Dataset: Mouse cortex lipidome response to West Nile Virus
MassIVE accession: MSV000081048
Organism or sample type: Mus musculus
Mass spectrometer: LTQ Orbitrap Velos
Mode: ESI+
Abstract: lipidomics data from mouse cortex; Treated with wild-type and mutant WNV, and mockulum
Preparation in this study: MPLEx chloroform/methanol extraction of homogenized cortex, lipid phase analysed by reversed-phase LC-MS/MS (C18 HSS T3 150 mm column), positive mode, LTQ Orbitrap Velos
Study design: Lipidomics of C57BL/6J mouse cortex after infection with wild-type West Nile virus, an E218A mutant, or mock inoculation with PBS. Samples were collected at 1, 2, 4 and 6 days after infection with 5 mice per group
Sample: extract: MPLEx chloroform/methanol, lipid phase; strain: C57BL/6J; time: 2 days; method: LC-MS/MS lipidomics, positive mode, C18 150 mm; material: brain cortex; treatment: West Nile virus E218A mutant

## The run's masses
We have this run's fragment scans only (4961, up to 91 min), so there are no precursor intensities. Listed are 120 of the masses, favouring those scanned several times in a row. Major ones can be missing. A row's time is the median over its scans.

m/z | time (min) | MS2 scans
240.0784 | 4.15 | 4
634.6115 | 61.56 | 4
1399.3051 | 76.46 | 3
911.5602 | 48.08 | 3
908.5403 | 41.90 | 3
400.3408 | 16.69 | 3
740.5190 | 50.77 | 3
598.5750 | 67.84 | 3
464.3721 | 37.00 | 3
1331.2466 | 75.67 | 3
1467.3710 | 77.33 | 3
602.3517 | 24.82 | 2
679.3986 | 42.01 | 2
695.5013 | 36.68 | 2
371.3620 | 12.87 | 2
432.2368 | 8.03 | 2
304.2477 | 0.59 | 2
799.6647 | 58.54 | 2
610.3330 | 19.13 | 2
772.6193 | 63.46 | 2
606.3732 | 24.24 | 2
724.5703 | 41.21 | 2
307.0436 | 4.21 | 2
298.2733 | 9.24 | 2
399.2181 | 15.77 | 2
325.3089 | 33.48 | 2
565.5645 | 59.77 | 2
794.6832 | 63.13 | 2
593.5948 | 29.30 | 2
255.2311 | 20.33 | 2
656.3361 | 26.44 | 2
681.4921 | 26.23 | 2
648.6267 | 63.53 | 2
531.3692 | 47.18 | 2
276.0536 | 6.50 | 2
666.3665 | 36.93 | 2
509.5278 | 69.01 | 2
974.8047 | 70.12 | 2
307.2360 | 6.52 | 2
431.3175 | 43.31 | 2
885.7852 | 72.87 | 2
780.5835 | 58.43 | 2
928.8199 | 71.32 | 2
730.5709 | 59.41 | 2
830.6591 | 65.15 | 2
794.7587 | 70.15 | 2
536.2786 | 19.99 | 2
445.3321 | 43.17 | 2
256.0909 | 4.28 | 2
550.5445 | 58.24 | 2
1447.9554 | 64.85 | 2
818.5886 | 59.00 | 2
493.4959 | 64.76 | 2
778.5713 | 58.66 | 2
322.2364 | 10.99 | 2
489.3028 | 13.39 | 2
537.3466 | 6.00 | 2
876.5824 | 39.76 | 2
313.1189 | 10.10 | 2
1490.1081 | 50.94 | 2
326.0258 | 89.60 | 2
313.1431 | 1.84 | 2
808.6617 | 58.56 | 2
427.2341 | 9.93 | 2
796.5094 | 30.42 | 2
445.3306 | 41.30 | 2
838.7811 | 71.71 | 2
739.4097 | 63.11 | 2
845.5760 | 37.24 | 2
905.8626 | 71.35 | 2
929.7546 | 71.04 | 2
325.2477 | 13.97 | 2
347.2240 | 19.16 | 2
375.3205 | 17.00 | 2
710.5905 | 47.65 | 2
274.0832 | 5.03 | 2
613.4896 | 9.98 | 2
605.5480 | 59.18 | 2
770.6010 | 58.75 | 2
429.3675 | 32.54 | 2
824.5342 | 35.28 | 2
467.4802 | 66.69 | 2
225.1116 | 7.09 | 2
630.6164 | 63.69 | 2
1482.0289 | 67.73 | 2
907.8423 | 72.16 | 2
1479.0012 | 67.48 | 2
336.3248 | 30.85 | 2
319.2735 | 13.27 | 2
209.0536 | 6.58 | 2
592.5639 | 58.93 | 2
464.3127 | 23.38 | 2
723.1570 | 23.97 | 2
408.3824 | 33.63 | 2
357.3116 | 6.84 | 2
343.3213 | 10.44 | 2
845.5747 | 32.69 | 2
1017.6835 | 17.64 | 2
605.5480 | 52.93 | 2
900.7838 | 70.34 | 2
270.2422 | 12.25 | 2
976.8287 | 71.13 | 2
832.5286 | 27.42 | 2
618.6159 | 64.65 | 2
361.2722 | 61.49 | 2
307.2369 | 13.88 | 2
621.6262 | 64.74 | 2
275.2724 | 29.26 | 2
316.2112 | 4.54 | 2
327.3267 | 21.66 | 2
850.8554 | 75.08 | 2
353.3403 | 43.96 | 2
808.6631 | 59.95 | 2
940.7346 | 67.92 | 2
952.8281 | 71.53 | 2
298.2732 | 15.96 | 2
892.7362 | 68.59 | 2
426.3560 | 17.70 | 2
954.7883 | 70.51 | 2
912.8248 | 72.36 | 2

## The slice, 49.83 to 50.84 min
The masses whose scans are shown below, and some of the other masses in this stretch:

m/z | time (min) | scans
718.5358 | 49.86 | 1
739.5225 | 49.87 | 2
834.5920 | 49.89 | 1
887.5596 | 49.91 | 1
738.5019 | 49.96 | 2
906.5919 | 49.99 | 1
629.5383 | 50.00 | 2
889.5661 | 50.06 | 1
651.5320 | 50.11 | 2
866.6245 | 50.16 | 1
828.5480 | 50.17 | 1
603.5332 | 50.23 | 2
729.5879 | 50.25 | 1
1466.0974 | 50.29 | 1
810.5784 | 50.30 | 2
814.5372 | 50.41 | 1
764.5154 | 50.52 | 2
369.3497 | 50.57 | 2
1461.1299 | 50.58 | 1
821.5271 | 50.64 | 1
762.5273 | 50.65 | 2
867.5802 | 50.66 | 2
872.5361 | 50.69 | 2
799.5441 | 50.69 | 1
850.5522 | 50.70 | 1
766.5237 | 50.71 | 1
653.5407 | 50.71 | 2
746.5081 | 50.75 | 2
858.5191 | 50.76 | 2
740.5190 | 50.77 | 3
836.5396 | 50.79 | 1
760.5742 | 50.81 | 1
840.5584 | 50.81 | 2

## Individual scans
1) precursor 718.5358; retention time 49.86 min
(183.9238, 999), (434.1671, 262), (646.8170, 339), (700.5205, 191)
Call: Ion formula probably C39H77NO8P+.

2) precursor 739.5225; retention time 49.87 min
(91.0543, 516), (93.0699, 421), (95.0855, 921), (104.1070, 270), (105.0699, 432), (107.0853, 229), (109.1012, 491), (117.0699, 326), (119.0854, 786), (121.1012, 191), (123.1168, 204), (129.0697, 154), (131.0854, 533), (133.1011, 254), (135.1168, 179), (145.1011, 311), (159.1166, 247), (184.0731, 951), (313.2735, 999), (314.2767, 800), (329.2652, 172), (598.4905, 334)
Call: Fragments with one fitting formula: 159.1166 C12H15+, 145.1011 C11H13+, 135.1168 C10H15+, 133.1011 C10H13+, 131.0854 C10H11+, 129.0697 C10H9+, 123.1168 C9H15+, 121.1012 C9H13+, 119.0854 C9H11+, 117.0699 C9H9+, 109.1012 C8H13+, 107.0853 C8H11+, 105.0699 C8H9+, 104.1070 C5H14NO+, 95.0855 C7H11+, 93.0699 C7H9+, 91.0543 C7H7+. Candidate ion formulas, none certain: C44H71N2O7+ 0.16.

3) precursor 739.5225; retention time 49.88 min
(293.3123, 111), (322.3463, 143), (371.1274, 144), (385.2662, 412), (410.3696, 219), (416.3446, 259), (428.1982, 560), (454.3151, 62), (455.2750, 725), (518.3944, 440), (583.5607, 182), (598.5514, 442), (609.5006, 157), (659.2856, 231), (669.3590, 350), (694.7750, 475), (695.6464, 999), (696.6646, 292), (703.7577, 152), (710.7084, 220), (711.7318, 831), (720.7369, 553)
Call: Ion formula probably C42H76O8P+. This ion alone may not settle the call.

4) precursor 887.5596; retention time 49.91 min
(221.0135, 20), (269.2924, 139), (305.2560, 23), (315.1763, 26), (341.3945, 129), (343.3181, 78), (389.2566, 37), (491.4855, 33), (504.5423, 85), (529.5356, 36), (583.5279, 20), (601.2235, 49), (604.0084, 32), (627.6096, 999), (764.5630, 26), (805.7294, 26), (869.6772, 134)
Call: Likely the lipid PI 38:4 (C47H83O13P, [M+H]+). This scan alone may not settle the call.
Peaks: 627.6096 = C43H79O2+

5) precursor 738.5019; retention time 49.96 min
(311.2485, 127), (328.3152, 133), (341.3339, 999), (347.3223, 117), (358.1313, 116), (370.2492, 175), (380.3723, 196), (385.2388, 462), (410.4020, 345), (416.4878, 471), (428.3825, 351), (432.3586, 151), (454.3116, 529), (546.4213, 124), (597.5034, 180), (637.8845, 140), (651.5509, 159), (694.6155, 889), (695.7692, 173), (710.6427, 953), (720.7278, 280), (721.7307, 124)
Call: The ion is C41H73NO8P+. This scan alone may not settle the call.

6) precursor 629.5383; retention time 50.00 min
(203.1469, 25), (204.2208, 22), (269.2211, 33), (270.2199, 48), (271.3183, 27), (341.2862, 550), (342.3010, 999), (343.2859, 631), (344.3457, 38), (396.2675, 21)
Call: Ion formula probably C41H71O4+. The selected precursor is its M+2 isotope peak.

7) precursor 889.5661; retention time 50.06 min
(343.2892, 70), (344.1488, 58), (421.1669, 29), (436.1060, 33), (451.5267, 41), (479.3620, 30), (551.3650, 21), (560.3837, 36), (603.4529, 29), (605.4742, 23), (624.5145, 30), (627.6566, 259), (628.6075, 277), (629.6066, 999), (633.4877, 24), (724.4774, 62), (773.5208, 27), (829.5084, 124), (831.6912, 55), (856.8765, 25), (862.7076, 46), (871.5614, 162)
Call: Ion formula probably C47H84O13P+. The selected precursor is its M+2 isotope peak.

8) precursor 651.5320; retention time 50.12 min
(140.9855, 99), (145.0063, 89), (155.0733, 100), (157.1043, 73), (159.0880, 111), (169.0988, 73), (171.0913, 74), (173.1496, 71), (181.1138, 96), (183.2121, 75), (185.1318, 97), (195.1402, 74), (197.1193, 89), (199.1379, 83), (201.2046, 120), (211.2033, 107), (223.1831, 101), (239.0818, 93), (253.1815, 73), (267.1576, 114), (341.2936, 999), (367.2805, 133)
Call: The ion is C43H71O4+. This scan alone may not settle the call. Much of the strong signal is not assigned to this ion.

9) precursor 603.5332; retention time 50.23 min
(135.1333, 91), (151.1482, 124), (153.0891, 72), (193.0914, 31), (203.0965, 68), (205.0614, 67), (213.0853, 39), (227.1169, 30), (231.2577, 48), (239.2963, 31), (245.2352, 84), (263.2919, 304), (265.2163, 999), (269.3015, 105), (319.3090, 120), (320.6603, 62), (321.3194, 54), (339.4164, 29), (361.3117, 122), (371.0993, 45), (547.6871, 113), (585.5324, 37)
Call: Ion formula probably C39H71O4+.
Peaks: 361.3117 = C24H41O2+; 265.2163 = C17H29O2+; 151.1482 = C11H19+

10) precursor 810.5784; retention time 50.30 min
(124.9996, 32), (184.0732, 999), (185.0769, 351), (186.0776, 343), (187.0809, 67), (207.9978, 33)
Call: Tentatively the lipid PE 40:6 (C45H78NO8P, [M+NH4]+). The selected precursor is its M+1 isotope peak.

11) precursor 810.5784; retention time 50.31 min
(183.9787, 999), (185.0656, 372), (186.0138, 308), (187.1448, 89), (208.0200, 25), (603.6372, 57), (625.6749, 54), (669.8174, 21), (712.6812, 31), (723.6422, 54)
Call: Tentatively the lipid PE 40:6 (C45H78NO8P, [M+NH4]+). The selected precursor is its M+1 isotope peak.

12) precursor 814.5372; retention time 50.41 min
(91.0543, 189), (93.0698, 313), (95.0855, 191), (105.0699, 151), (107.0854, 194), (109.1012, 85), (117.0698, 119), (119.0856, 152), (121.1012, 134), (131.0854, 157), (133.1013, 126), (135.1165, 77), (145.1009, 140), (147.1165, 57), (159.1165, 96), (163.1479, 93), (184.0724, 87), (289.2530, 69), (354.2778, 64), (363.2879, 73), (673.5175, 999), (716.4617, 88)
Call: The ion is C47H77NO8P+.
Peaks: 716.4617 = C41H67NO7P+ (loss of C6H10O); 363.2879 = C23H39O3+; 289.2530 = C20H33O+; 184.0724 = C5H15NO4P+; 163.1479 = C12H19+; 159.1165 = C12H15+; 147.1165 = C11H15+; 145.1009 = C11H13+; 135.1165 = C10H15+; 133.1013 = C10H13+; 131.0854 = C10H11+; 121.1012 = C9H13+; 119.0856 = C9H11+; 117.0698 = C9H9+; 109.1012 = C8H13+; 107.0854 = C8H11+; 105.0699 = C8H9+; 95.0855 = C7H11+; 93.0698 = C7H9+; 91.0543 = C7H7+

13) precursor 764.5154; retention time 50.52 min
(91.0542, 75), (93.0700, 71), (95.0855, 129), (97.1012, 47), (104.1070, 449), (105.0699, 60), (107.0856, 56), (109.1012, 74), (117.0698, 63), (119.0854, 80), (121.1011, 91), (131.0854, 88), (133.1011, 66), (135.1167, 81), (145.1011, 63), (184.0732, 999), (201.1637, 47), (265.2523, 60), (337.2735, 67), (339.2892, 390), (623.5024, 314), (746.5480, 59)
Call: The ion is C43H75NO8P+.
Peaks: 623.5024 = C41H67O4+; 339.2892 = C21H39O3+; 337.2735 = C21H37O3+; 265.2523 = C18H33O+; 201.1637 = C15H21+; 184.0732 = C5H15NO4P+; 145.1011 = C11H13+; 135.1167 = C10H15+; 133.1011 = C10H13+; 131.0854 = C10H11+; 121.1011 = C9H13+; 119.0854 = C9H11+; 117.0698 = C9H9+; 109.1012 = C8H13+; 107.0856 = C8H11+; 105.0699 = C8H9+; 104.1070 = C5H14NO+; 97.1012 = C7H13+; 95.0855 = C7H11+; 93.0700 = C7H9+; 91.0542 = C7H7+

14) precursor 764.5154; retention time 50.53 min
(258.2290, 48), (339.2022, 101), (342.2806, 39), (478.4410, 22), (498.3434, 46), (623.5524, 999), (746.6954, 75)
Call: Likely the lipid PE 38:6 (C43H74NO8P, [M+H]+). This scan alone may not settle the call.

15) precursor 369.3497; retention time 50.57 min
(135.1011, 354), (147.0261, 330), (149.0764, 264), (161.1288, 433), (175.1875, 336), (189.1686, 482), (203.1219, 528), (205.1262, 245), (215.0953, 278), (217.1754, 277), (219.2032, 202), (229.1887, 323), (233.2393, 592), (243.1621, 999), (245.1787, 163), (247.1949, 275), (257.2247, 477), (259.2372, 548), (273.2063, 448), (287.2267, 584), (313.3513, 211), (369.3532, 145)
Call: The ion is C27H45+. This scan alone may not settle the call. Much of the strong signal is not assigned to this ion.

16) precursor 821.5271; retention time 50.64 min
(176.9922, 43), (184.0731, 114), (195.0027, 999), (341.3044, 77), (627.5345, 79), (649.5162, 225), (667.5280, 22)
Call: Ion formula probably C44H79NaO10P+.
Peaks: 341.3044 = C21H41O3+; 195.0027 = C3H9NaO6P+; 176.9922 = C3H7NaO5P+

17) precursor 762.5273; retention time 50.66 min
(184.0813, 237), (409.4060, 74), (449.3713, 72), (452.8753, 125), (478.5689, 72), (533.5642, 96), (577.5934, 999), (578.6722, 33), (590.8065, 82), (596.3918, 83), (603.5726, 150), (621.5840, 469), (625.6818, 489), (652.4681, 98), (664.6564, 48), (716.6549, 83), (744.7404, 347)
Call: Ion formula probably C40H77NO10P+. This scan alone may not settle the call. Much of the strong signal is not assigned to this ion.

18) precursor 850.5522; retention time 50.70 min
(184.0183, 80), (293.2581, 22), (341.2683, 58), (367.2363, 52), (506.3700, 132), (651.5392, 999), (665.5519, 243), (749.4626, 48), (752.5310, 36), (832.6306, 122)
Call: Ion formula probably C45H82NNaO10P+. This ion alone may not settle the call.

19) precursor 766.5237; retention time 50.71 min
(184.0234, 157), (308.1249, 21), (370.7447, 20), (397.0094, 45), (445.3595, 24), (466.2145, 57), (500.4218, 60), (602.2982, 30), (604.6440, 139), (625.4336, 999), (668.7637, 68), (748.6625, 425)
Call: Ion formula probably C43H75NO8P+. The selected precursor is its M+2 isotope peak.

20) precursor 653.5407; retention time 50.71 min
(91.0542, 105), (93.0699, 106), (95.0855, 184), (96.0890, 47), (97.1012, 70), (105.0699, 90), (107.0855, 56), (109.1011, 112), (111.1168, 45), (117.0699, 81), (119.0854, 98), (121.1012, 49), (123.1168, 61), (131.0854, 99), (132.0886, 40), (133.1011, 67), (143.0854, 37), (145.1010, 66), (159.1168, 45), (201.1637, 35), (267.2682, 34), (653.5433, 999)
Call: Fragments with one fitting formula: 159.1168 C12H15+, 145.1010 C11H13+, 143.0854 C11H11+, 133.1011 C10H13+, 131.0854 C10H11+, 123.1168 C9H15+, 121.1012 C9H13+, 119.0854 C9H11+, 117.0699 C9H9+, 111.1168 C8H15+, 109.1011 C8H13+, 107.0855 C8H11+, 105.0699 C8H9+, 97.1012 C7H13+, 95.0855 C7H11+, 93.0699 C7H9+, 91.0542 C7H7+.

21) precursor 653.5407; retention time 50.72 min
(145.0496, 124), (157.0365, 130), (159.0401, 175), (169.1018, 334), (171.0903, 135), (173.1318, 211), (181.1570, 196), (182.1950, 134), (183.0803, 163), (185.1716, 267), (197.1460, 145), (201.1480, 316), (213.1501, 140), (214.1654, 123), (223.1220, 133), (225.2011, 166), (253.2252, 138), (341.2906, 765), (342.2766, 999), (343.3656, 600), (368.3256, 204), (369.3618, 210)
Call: Ion formula probably C43H71O4+. The selected precursor is its M+2 isotope peak.

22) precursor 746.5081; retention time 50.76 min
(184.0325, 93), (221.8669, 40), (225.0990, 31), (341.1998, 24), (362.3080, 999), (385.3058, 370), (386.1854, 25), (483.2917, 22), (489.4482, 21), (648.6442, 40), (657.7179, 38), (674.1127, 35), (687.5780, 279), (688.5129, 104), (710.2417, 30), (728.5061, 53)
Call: Ion formula probably C43H73NO7P+. This scan alone may not settle the call.

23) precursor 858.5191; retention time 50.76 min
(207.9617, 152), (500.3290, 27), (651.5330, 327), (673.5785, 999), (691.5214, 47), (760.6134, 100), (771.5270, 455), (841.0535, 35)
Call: Likely formula C46H78NO10P ([M+Na]+, ion C46H78NNaO10P+). Likely class: Glycerophospholipids. This scan alone may not settle the call.
Peaks: 771.5270 = C44H77NaO7P+ (loss of C2HNO3); 673.5785 = C43H77O5+; 207.9617 = C2H4NNaO7P+

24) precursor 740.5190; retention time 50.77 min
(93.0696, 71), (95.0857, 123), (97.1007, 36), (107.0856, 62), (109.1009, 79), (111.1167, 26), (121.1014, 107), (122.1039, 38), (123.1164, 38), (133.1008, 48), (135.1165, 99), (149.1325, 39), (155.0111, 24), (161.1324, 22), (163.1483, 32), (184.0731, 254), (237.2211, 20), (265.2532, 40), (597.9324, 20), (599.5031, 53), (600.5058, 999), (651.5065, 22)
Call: The ion is C41H75NO8P+. Likely class: Glycerophospholipids.
Peaks: 599.5031 = C39H67O4+; 265.2532 = C18H33O+; 184.0731 = C5H15NO4P+; 135.1165 = C10H15+; 133.1008 = C10H13+; 121.1014 = C9H13+; 109.1009 = C8H13+; 107.0856 = C8H11+; 95.0857 = C7H11+; 93.0696 = C7H9+

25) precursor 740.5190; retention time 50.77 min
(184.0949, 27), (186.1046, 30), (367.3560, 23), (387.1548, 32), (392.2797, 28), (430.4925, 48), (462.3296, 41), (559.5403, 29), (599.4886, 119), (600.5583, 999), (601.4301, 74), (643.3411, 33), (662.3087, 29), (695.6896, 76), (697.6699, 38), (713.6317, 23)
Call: The ion is C41H75NO8P+. This scan alone may not settle the call.

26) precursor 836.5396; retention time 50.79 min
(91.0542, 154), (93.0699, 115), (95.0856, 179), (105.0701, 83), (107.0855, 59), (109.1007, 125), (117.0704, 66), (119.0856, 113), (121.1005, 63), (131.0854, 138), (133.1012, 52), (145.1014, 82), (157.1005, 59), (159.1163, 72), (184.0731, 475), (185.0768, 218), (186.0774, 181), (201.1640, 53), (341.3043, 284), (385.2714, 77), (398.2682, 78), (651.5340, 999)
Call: Level 3: PS 40:6 | C46H78NO10P | [M+H]+.
Peaks: 385.2714 = C18H42O6P+; 341.3043 = C21H41O3+; 201.1640 = C15H21+; 159.1163 = C12H15+; 157.1005 = C12H13+; 145.1014 = C11H13+; 133.1012 = C10H13+; 131.0854 = C10H11+; 121.1005 = C9H13+; 119.0856 = C9H11+; 117.0704 = C9H9+; 109.1007 = C8H13+; 107.0855 = C8H11+; 105.0701 = C8H9+; 95.0856 = C7H11+; 93.0699 = C7H9+; 91.0542 = C7H7+

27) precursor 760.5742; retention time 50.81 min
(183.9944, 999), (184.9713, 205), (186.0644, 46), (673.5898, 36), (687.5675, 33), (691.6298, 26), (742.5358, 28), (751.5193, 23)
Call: Ion formula probably C42H81NO8P+. The selected precursor is its M+2 isotope peak.

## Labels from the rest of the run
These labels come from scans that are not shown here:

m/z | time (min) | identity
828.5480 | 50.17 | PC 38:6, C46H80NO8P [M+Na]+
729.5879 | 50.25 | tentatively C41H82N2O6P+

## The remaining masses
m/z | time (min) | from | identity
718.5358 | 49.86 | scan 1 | tentatively C39H77NO8P+
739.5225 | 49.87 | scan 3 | tentatively C42H76O8P+
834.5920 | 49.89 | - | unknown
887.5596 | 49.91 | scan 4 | likely PI 38:4, C47H83O13P [M+H]+
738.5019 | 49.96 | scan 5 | probably C41H73NO8P+
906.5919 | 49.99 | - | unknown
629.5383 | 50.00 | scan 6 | perhaps an isotope peak of C41H71O4+
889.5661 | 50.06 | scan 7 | perhaps an isotope peak of C47H84O13P+
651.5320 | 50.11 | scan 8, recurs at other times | probably C43H71O4+ (the spectrum may be mixed) (perhaps background, or a peak's tail)
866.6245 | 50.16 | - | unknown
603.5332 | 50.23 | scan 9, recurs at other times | tentatively C39H71O4+ (perhaps background, or a peak's tail)
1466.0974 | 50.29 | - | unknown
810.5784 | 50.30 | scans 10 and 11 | perhaps an isotope peak of C45H82N2O8P+
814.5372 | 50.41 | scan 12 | C47H77NO8P+
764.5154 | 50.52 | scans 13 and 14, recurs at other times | likely PE 38:6, C43H74NO8P [M+H]+ (perhaps background, or a peak's tail)
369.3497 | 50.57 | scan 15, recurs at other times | probably C27H45+ (the spectrum may be mixed) (perhaps background, or a peak's tail)
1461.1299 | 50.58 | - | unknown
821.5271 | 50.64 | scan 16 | tentatively C44H79NaO10P+
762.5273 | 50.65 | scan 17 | tentatively C40H77NO10P+ (the spectrum may be mixed)
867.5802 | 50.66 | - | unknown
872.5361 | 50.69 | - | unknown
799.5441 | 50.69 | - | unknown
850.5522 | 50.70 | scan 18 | tentatively C45H82NNaO10P+
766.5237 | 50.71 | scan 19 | perhaps an isotope peak of C43H75NO8P+
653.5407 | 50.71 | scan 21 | perhaps an isotope peak of C43H71O4+
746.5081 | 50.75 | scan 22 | tentatively C43H73NO7P+
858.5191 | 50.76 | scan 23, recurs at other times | probably C46H78NO10P [M+Na]+ (perhaps background, or a peak's tail)
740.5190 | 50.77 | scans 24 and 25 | C41H75NO8P+
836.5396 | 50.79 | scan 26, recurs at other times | PS 40:6, C46H78NO10P [M+H]+ (perhaps background, or a peak's tail)
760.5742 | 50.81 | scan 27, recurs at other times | perhaps an isotope peak of C42H81NO8P+ (perhaps background, or a peak's tail)
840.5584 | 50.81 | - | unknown